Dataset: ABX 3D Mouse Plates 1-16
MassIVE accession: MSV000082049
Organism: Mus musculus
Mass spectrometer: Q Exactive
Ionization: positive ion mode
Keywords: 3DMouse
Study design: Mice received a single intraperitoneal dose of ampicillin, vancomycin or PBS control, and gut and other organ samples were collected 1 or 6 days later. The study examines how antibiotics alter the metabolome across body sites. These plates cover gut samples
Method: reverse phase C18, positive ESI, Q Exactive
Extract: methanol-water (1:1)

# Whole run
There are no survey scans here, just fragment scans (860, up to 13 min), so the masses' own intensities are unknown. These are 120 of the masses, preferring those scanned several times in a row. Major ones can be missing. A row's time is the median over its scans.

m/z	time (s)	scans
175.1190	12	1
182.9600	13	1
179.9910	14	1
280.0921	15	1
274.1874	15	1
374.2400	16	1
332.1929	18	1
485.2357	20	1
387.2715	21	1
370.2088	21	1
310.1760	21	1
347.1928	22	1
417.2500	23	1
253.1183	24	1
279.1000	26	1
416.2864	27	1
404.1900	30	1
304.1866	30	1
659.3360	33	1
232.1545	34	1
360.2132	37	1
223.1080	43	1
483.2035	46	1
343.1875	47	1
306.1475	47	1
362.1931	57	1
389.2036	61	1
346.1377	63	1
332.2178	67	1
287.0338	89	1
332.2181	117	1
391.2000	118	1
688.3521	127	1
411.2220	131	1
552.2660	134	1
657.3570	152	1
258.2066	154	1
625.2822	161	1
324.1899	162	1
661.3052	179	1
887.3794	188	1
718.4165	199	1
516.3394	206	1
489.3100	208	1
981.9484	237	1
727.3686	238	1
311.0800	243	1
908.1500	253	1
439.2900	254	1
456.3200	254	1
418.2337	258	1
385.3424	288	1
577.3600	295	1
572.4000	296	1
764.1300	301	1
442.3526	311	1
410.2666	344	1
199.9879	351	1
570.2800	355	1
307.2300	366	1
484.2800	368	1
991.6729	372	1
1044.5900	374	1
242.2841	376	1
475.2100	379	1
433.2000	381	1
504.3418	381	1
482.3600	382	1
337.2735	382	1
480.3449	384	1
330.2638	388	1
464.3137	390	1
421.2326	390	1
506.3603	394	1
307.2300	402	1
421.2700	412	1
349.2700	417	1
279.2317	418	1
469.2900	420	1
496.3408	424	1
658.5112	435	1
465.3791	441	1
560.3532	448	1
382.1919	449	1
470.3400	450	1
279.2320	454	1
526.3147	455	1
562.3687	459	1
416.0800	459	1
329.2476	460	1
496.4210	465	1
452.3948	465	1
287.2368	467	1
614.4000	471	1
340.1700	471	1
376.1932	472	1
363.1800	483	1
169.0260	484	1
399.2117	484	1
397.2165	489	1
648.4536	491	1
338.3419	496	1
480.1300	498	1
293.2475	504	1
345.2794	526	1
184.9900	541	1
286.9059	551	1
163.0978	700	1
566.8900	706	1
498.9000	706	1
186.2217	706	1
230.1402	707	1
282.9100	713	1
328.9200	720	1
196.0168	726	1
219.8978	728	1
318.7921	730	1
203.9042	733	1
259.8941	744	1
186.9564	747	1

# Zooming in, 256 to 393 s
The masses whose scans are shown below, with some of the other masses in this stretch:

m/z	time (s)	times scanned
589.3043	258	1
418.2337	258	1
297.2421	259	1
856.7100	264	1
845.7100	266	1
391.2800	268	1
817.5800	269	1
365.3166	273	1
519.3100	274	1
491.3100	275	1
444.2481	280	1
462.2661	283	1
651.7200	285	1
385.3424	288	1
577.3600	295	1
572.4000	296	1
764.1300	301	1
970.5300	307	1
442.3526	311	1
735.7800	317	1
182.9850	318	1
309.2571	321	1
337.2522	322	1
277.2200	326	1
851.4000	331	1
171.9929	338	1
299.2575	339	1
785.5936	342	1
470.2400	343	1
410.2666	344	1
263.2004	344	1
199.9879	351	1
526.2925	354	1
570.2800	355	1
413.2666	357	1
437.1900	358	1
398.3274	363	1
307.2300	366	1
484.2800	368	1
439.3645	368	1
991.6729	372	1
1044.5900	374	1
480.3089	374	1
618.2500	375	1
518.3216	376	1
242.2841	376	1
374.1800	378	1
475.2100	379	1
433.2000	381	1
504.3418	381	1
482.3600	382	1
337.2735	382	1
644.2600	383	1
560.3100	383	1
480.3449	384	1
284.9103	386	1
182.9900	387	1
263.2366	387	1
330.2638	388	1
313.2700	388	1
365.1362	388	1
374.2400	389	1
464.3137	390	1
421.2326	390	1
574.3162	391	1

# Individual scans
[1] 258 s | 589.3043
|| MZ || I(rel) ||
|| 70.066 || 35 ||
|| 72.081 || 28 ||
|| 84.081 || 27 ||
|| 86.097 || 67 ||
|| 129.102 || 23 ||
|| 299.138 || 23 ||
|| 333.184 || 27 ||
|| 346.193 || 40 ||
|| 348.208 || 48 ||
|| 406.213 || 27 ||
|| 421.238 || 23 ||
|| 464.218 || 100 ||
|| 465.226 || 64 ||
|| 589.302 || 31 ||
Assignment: Ion C33H41N4O6+, likely [M+H]+ of C33H40N4O6; structure open. Likely class: Tetrapyrroles and derivatives. This scan alone may not settle the call.
Assigned peaks:
  70.066 C4H8N+
  72.081 C4H10N+
  84.081 C5H10N+
  86.097 C5H12N+
  129.102 C6H13N2O+
  299.138 C14H21NO6+•
  333.184 C21H23N3O+•
  348.208 C22H26N3O+
  406.213 C24H28N3O3+ (loss of C9H13NO3)
  464.218 C26H30N3O5+ (loss of C7H11NO)
  589.302 precursor

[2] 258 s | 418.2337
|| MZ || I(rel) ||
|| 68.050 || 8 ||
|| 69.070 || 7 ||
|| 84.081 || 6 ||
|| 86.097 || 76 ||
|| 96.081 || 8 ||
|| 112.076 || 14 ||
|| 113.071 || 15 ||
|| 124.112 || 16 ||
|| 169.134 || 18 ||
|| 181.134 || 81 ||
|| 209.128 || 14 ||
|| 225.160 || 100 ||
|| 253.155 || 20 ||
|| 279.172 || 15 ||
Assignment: Tentative formulas, best first: C22H32N3O5+, score 0.61. Top candidate: [M+H]+ of C22H31N3O5. Assuming C22H32N3O5+: fragment formulas: 279.172 C15H23N2O3+, 253.155 C13H21N2O3+, 225.160 C12H21N2O2+, 209.128 C11H17N2O2+, 181.134 C10H17N2O+, 169.134 C9H17N2O+, 124.112 C8H14N+, 113.071 C5H9N2O+, 112.076 C6H10NO+, 96.081 C6H10N+, 86.097 C5H12N+, 84.081 C5H10N+, 69.070 C5H9+, 68.050 C4H6N+.

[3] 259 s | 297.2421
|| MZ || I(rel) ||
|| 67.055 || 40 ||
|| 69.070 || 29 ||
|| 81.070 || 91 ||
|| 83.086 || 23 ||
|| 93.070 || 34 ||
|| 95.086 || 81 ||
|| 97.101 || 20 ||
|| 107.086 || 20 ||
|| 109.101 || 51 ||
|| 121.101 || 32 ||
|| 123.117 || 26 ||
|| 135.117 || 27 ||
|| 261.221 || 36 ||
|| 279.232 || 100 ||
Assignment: A weak lead: FA 18:1;O2, C18H34O4, [M+H-H2O]+.
Assigned peaks:
  67.055 C5H7+
  69.070 C5H9+
  81.070 C6H9+
  83.086 C6H11+
  93.070 C7H9+
  95.086 C7H11+
  97.101 C7H13+
  107.086 C8H11+ (loss of C10H22O3)
  109.101 C8H13+ (loss of C10H20O3)
  121.101 C9H13+ (loss of C9H20O3)
  123.117 C9H15+ (loss of C9H18O3)
  135.117 C10H15+ (loss of C8H18O3)
  261.221 C18H29O+ (loss of 2 H2O)
  279.232 C18H31O2+ (loss of H2O)

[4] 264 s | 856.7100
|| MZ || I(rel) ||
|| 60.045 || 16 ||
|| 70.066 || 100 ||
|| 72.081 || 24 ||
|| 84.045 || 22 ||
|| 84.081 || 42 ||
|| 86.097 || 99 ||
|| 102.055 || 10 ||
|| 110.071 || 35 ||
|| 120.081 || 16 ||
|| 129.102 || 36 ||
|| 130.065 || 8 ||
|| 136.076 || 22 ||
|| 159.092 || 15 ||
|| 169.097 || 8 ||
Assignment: By mass alone: 169.097 C8H13N2O2+, 159.092 C10H11N2+, 136.076 C8H10NO+, 130.065 C9H8N+, 129.102 C6H13N2O+, 120.081 C8H10N+, 110.071 C5H8N3+, 102.055 C4H8NO2+, 86.097 C5H12N+, 84.081 C5H10N+, 84.045 C4H6NO+, 72.081 C4H10N+, 70.066 C4H8N+, 60.045 C2H6NO+. Possible markers: 159.092 (tryptophan immonium), 136.076 (tyrosine immonium), 120.081 (phenylalanine immonium).

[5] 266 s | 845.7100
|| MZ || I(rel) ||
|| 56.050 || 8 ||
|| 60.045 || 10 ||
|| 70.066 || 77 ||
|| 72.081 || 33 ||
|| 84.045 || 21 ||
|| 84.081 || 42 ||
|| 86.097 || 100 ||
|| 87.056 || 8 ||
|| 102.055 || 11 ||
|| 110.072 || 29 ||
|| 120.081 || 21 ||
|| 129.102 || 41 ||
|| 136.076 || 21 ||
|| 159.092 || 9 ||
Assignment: By mass alone: 159.092 C10H11N2+, 136.076 C8H10NO+, 129.102 C6H13N2O+, 120.081 C8H10N+, 110.072 C5H8N3+, 102.055 C4H8NO2+, 87.056 C3H7N2O+, 86.097 C5H12N+, 84.081 C5H10N+, 84.045 C4H6NO+, 72.081 C4H10N+, 70.066 C4H8N+, 60.045 C2H6NO+, 56.050 C3H6N+. Possible markers: 136.076 (tyrosine immonium), 120.081 (phenylalanine immonium), 110.072 (histidine immonium).

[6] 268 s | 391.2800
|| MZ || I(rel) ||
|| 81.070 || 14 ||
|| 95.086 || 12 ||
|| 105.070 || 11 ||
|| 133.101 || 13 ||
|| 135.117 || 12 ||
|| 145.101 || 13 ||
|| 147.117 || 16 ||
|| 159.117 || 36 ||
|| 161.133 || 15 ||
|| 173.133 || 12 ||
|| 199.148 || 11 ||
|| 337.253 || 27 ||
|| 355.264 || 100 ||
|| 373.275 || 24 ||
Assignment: By mass alone: 173.133 C13H17+, 161.133 C12H17+, 159.117 C12H15+, 147.117 C11H15+, 145.101 C11H13+, 135.117 C10H15+, 133.101 C10H13+, 105.070 C8H9+, 95.086 C7H11+, 81.070 C6H9+.

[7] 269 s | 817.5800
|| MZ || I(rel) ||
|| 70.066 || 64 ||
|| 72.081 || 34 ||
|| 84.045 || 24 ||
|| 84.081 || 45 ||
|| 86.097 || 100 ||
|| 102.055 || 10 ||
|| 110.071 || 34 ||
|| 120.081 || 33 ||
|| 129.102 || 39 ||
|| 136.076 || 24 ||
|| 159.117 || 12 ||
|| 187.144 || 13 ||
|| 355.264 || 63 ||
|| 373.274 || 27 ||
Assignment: By mass alone: 159.117 C12H15+, 136.076 C8H10NO+, 129.102 C6H13N2O+, 120.081 C8H10N+, 110.071 C5H8N3+, 102.055 C4H8NO2+, 86.097 C5H12N+, 84.081 C5H10N+, 84.045 C4H6NO+, 72.081 C4H10N+, 70.066 C4H8N+. Possible markers: 136.076 (tyrosine immonium), 120.081 (phenylalanine immonium), 110.071 (histidine immonium).

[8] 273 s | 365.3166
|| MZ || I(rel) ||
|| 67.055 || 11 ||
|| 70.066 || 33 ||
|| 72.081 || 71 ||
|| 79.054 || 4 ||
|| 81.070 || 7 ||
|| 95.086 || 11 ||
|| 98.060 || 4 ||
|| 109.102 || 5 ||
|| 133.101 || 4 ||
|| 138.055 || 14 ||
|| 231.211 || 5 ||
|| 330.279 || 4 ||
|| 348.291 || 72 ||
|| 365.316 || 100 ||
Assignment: A weak lead: FA 18:3;O amide of putrescine, C22H40N2O2, [M+H]+.
Assigned peaks:
  67.055 C5H7+
  70.066 C4H8N+
  72.081 C4H10N+
  79.054 C6H7+
  81.070 C6H9+
  95.086 C7H11+
  98.060 C5H8NO+
  109.102 C8H13+
  133.101 C10H13+
  138.055 C7H8NO2+
  231.211 C17H27+ (loss of C5H14N2O2)
  330.279 C22H36NO+ (loss of H2O + NH3)
  348.291 C22H38NO2+ (loss of NH3)
  365.316 precursor

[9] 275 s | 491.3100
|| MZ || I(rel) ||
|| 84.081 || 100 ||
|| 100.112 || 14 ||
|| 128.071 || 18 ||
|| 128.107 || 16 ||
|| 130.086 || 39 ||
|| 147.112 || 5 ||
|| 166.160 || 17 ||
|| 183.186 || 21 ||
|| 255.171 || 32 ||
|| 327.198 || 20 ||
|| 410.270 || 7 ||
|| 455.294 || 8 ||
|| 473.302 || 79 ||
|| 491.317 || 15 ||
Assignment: Ion formula probably C27H43N2O6+.
Assigned peaks:
  84.081 C5H10N+
  100.112 C6H14N+
  128.071 C6H10NO2+
  128.107 C7H14NO+
  130.086 C6H12NO2+
  147.112 C6H15N2O2+
  166.160 C11H20N+
  183.186 C11H23N2+
  255.171 C13H23N2O3+
  327.198 C24H25N+•
  410.270 C26H36NO3+
  473.302 C27H41N2O5+ (loss of H2O)
  491.317 precursor

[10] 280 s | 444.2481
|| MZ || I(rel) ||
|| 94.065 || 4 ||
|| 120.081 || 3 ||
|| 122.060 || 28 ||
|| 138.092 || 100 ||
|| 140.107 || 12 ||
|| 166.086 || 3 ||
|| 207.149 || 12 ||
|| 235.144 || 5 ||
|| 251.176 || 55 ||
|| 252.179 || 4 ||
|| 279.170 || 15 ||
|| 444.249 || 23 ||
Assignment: Tentative formulas, best first: C24H34N3O5+, score 0.09. By mass alone: 140.107 C8H14NO+, 138.092 C8H12NO+, 122.060 C7H8NO+.

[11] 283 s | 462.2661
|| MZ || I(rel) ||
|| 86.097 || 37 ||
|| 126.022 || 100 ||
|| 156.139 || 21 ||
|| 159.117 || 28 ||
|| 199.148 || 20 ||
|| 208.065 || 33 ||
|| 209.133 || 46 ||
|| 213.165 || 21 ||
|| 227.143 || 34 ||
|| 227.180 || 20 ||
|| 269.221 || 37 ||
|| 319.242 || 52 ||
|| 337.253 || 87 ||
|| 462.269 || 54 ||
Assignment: Ion formula probably C26H40NO4S+.
Assigned peaks:
  86.097 C5H12N+
  126.022 C2H8NO3S+
  156.139 C9H18NO+
  159.117 C12H15+
  199.148 C15H19+
  208.065 C7H14NO4S+
  209.133 C16H17+
  213.165 C16H21+
  227.143 C16H19O+
  227.180 C17H23+
  319.242 C24H31+
  337.253 C24H33O+ (loss of C2H7NO3S)
  462.269 precursor

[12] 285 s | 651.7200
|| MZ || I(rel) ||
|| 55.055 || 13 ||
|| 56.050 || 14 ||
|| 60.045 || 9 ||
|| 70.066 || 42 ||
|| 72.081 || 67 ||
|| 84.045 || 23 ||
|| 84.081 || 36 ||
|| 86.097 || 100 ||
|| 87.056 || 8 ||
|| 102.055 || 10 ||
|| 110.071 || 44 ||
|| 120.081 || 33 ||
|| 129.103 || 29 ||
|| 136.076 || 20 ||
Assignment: By mass alone: 136.076 C8H10NO+, 129.103 C6H13N2O+, 120.081 C8H10N+, 110.071 C5H8N3+, 102.055 C4H8NO2+, 87.056 C3H7N2O+, 86.097 C5H12N+, 84.081 C5H10N+, 84.045 C4H6NO+, 72.081 C4H10N+, 70.066 C4H8N+, 60.045 C2H6NO+, 56.050 C3H6N+, 55.055 C4H7+. Possible markers: 136.076 (tyrosine immonium), 120.081 (phenylalanine immonium), 110.071 (histidine immonium).

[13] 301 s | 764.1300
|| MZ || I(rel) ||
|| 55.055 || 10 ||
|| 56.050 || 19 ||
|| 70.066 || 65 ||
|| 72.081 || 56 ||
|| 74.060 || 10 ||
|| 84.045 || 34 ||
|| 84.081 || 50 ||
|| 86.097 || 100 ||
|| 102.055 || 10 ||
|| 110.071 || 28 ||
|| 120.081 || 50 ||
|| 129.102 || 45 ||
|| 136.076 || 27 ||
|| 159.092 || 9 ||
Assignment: By mass alone: 159.092 C10H11N2+, 136.076 C8H10NO+, 129.102 C6H13N2O+, 120.081 C8H10N+, 110.071 C5H8N3+, 102.055 C4H8NO2+, 86.097 C5H12N+, 84.081 C5H10N+, 84.045 C4H6NO+, 74.060 C3H8NO+, 72.081 C4H10N+, 70.066 C4H8N+, 56.050 C3H6N+, 55.055 C4H7+. Possible markers: 136.076 (tyrosine immonium), 120.081 (phenylalanine immonium), 110.071 (histidine immonium).

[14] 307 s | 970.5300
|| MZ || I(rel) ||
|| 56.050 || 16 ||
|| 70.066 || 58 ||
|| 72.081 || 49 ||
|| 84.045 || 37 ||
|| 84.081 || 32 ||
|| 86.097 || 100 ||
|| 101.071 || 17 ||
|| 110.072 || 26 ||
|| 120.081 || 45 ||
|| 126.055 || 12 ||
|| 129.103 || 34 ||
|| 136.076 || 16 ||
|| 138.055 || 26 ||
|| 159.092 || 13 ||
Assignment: By mass alone: 159.092 C10H11N2+, 138.055 C7H8NO2+, 136.076 C8H10NO+, 129.103 C6H13N2O+, 126.055 C6H8NO2+, 120.081 C8H10N+, 110.072 C5H8N3+, 101.071 C4H9N2O+, 86.097 C5H12N+, 84.081 C5H10N+, 84.045 C4H6NO+, 72.081 C4H10N+, 70.066 C4H8N+, 56.050 C3H6N+. Possible markers: 136.076 (tyrosine immonium), 120.081 (phenylalanine immonium), 110.072 (histidine immonium).

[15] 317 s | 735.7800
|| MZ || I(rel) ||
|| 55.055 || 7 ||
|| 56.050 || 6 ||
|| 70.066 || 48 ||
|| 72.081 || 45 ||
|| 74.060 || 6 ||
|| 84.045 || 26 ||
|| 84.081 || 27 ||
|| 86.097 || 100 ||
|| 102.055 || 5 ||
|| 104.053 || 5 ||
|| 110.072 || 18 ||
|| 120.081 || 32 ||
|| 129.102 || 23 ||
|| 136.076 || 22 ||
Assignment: By mass alone: 136.076 C8H10NO+, 129.102 C6H13N2O+, 120.081 C8H10N+, 110.072 C5H8N3+, 102.055 C4H8NO2+, 86.097 C5H12N+, 84.081 C5H10N+, 84.045 C4H6NO+, 74.060 C3H8NO+, 72.081 C4H10N+, 70.066 C4H8N+, 56.050 C3H6N+, 55.055 C4H7+. Possible markers: 136.076 (tyrosine immonium), 120.081 (phenylalanine immonium), 110.072 (histidine immonium).

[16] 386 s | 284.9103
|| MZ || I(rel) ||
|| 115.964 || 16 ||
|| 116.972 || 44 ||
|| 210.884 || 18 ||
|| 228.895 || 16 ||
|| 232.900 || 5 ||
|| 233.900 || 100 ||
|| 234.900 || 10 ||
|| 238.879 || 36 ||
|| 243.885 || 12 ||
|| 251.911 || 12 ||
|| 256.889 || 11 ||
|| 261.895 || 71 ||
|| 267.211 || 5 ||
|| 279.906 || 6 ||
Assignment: Likely inorganic or metal-containing ion.

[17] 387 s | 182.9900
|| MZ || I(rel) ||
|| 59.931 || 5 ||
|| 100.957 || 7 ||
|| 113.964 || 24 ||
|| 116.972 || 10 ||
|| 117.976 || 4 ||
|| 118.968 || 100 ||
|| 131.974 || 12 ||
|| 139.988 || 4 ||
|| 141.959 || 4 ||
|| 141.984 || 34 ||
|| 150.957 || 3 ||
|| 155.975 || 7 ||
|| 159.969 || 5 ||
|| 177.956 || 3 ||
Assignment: Likely inorganic or metal-containing ion.

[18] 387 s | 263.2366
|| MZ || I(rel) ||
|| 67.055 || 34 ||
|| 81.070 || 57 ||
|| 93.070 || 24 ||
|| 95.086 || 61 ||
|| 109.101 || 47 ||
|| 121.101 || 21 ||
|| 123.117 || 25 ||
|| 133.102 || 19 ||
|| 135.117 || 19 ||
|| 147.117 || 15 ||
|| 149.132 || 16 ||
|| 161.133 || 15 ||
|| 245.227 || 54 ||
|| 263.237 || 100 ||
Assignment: The ion is C18H31O+. Likely class: Fatty Acyls.
Assigned peaks:
  67.055 C5H7+ (loss of C13H24O)
  81.070 C6H9+ (loss of C12H22O)
  93.070 C7H9+ (loss of C11H22O)
  95.086 C7H11+ (loss of C11H20O)
  109.101 C8H13+ (loss of C10H18O)
  121.101 C9H13+ (loss of C9H18O)
  123.117 C9H15+ (loss of C9H16O)
  133.102 C10H13+ (loss of C8H18O)
  135.117 C10H15+ (loss of C8H16O)
  147.117 C11H15+ (loss of C7H16O)
  149.132 C11H17+ (loss of C7H14O)
  161.133 C12H17+ (loss of C6H14O)
  245.227 C18H29+ (loss of H2O)
  263.237 precursor

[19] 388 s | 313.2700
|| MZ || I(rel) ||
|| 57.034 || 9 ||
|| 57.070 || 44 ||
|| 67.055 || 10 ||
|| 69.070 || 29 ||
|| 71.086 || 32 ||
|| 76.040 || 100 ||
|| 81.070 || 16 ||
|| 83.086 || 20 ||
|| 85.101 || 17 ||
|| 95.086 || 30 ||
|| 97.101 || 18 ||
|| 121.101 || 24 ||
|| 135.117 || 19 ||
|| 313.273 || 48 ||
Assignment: By mass alone: 97.101 C7H13+, 95.086 C7H11+, 85.101 C6H13+, 83.086 C6H11+, 81.070 C6H9+, 76.040 C2H6NO2+, 71.086 C5H11+, 69.070 C5H9+, 67.055 C5H7+, 57.070 C4H9+, 57.034 C3H5O+.

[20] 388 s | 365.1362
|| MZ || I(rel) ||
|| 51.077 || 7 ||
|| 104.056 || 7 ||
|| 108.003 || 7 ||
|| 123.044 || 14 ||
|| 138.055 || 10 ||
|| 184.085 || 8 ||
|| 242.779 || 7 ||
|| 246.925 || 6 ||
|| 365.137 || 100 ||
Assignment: Ion formula probably C20H22NaO5+. This scan alone may not settle the call.

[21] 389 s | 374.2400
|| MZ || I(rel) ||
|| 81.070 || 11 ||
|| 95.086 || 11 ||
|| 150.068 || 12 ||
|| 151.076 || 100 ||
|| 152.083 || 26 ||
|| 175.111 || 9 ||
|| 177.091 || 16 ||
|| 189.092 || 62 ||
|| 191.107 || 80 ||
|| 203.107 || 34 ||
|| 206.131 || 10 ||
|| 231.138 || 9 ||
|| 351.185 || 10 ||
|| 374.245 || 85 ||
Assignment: By mass alone: 95.086 C7H11+, 81.070 C6H9+.

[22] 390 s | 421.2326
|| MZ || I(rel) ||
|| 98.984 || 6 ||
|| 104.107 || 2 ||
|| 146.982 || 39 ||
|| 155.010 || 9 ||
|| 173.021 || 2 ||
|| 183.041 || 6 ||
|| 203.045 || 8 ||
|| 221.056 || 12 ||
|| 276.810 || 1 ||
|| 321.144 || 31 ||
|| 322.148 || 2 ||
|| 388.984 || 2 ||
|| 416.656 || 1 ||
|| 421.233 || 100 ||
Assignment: [M+Na]+ of C18H39O7P, probably Tri(butoxyethyl)phosphate, CCCCOCCOP(=O)(OCCOCCCC)OCCOCCCC. Likely class: Organic phosphoric acids and derivatives.
Assigned peaks:
  146.982 C2H5NaO4P+
  203.045 C6H13NaO4P+
  221.056 C6H15NaO5P+
  321.144 C12H27NaO6P+ (loss of C6H12O)
  421.233 precursor
Ranked candidates for C18H39O7P [M+Na]+:
  0.84 Tri(butoxyethyl)phosphate, CCCCOCCOP(=O)(OCCOCCCC)OCCOCCCC
  0.03 tris[2-(2-methylpropoxy)ethyl] phosphate, CC(C)COCCOP(=O)(OCCOCC(C)C)OCCOCC(C)C
  0.13 something else

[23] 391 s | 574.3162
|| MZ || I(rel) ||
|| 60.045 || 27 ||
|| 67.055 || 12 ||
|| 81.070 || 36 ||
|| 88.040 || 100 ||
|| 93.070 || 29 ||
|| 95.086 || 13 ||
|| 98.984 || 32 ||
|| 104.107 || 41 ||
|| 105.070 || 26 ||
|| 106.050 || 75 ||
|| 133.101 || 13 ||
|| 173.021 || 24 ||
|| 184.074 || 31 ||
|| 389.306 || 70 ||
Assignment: A weak lead: LPS 22:4, C28H48NO9P, [M+H]+.
Assigned peaks:
  60.045 C2H6NO+
  67.055 C5H7+
  81.070 C6H9+
  88.040 C3H6NO2+
  93.070 C7H9+
  95.086 C7H11+
  98.984 H4O4P+
  104.107 C5H14NO+
  105.070 C8H9+
  106.050 C3H8NO3+
  133.101 C10H13+
  173.021 C3H10O6P+
  184.074 C5H15NO4P+
  389.306 C25H41O3+ (loss of C3H8NO6P)

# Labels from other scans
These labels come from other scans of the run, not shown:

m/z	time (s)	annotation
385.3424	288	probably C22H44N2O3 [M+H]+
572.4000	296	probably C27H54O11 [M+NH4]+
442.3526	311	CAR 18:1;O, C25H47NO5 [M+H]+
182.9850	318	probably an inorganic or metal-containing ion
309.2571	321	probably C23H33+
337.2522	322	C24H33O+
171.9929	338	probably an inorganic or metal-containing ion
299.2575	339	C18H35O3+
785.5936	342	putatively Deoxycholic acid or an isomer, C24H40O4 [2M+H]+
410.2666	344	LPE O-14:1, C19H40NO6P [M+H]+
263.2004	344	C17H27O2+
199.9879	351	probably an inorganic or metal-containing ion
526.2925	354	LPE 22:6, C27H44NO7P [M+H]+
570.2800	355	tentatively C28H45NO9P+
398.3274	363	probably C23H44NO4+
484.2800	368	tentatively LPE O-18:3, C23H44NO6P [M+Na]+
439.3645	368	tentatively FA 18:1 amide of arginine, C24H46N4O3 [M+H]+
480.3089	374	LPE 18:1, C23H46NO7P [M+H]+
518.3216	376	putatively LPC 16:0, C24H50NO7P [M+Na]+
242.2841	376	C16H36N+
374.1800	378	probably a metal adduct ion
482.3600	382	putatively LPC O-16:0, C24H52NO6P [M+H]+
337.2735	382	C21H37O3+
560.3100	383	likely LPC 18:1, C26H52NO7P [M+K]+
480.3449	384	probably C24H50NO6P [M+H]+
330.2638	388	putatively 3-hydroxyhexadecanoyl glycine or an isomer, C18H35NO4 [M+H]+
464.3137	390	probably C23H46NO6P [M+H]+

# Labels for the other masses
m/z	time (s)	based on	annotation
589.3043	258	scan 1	probably C33H40N4O6 [M+H]+
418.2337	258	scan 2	no label
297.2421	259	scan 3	tentatively FA 18:1;O2, C18H34O4 [M+H-H2O]+
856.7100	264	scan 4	no label
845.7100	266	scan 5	no label
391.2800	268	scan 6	no label
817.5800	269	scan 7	no label
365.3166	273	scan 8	tentatively FA 18:3;O amide of putrescine, C22H40N2O2 [M+H]+
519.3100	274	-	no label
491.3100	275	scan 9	tentatively C27H43N2O6+
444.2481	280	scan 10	no label
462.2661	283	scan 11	tentatively C26H40NO4S+
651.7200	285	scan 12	no label
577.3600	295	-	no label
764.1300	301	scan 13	no label
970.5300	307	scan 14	no label
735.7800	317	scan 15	no label
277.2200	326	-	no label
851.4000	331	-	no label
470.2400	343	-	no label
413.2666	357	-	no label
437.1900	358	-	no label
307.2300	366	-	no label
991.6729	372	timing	probably [2M+H]+ of the molecule that gives 518.3216 (putatively LPC 16:0)
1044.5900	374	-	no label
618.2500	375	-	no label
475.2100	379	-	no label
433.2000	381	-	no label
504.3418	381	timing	probably [M+Na]+ of the molecule that gives 482.3600 (putatively LPC O-16:0)
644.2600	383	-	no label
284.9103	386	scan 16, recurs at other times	probably an inorganic or metal-containing ion (perhaps background, or a peak's tail)
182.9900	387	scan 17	probably an inorganic or metal-containing ion
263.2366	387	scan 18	C18H31O+
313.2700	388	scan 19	no label
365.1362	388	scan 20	tentatively C20H22NaO5+
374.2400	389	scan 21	no label
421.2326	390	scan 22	likely Tri(butoxyethyl)phosphate, C18H39O7P [M+Na]+, usually a lab contaminant
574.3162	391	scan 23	tentatively LPS 22:4, C28H48NO9P [M+H]+

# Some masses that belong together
- At 376 s, 2 masses probably come from one molecule, putatively LPC 16:0 (C24H50NO7P): 518.3216 [M+Na]+ and 991.6729 [2M+H]+.
- At 382 s, 2 masses probably come from one molecule, putatively LPC O-16:0 (C24H52NO6P): 482.3600 [M+H]+ and 504.3418 [M+Na]+.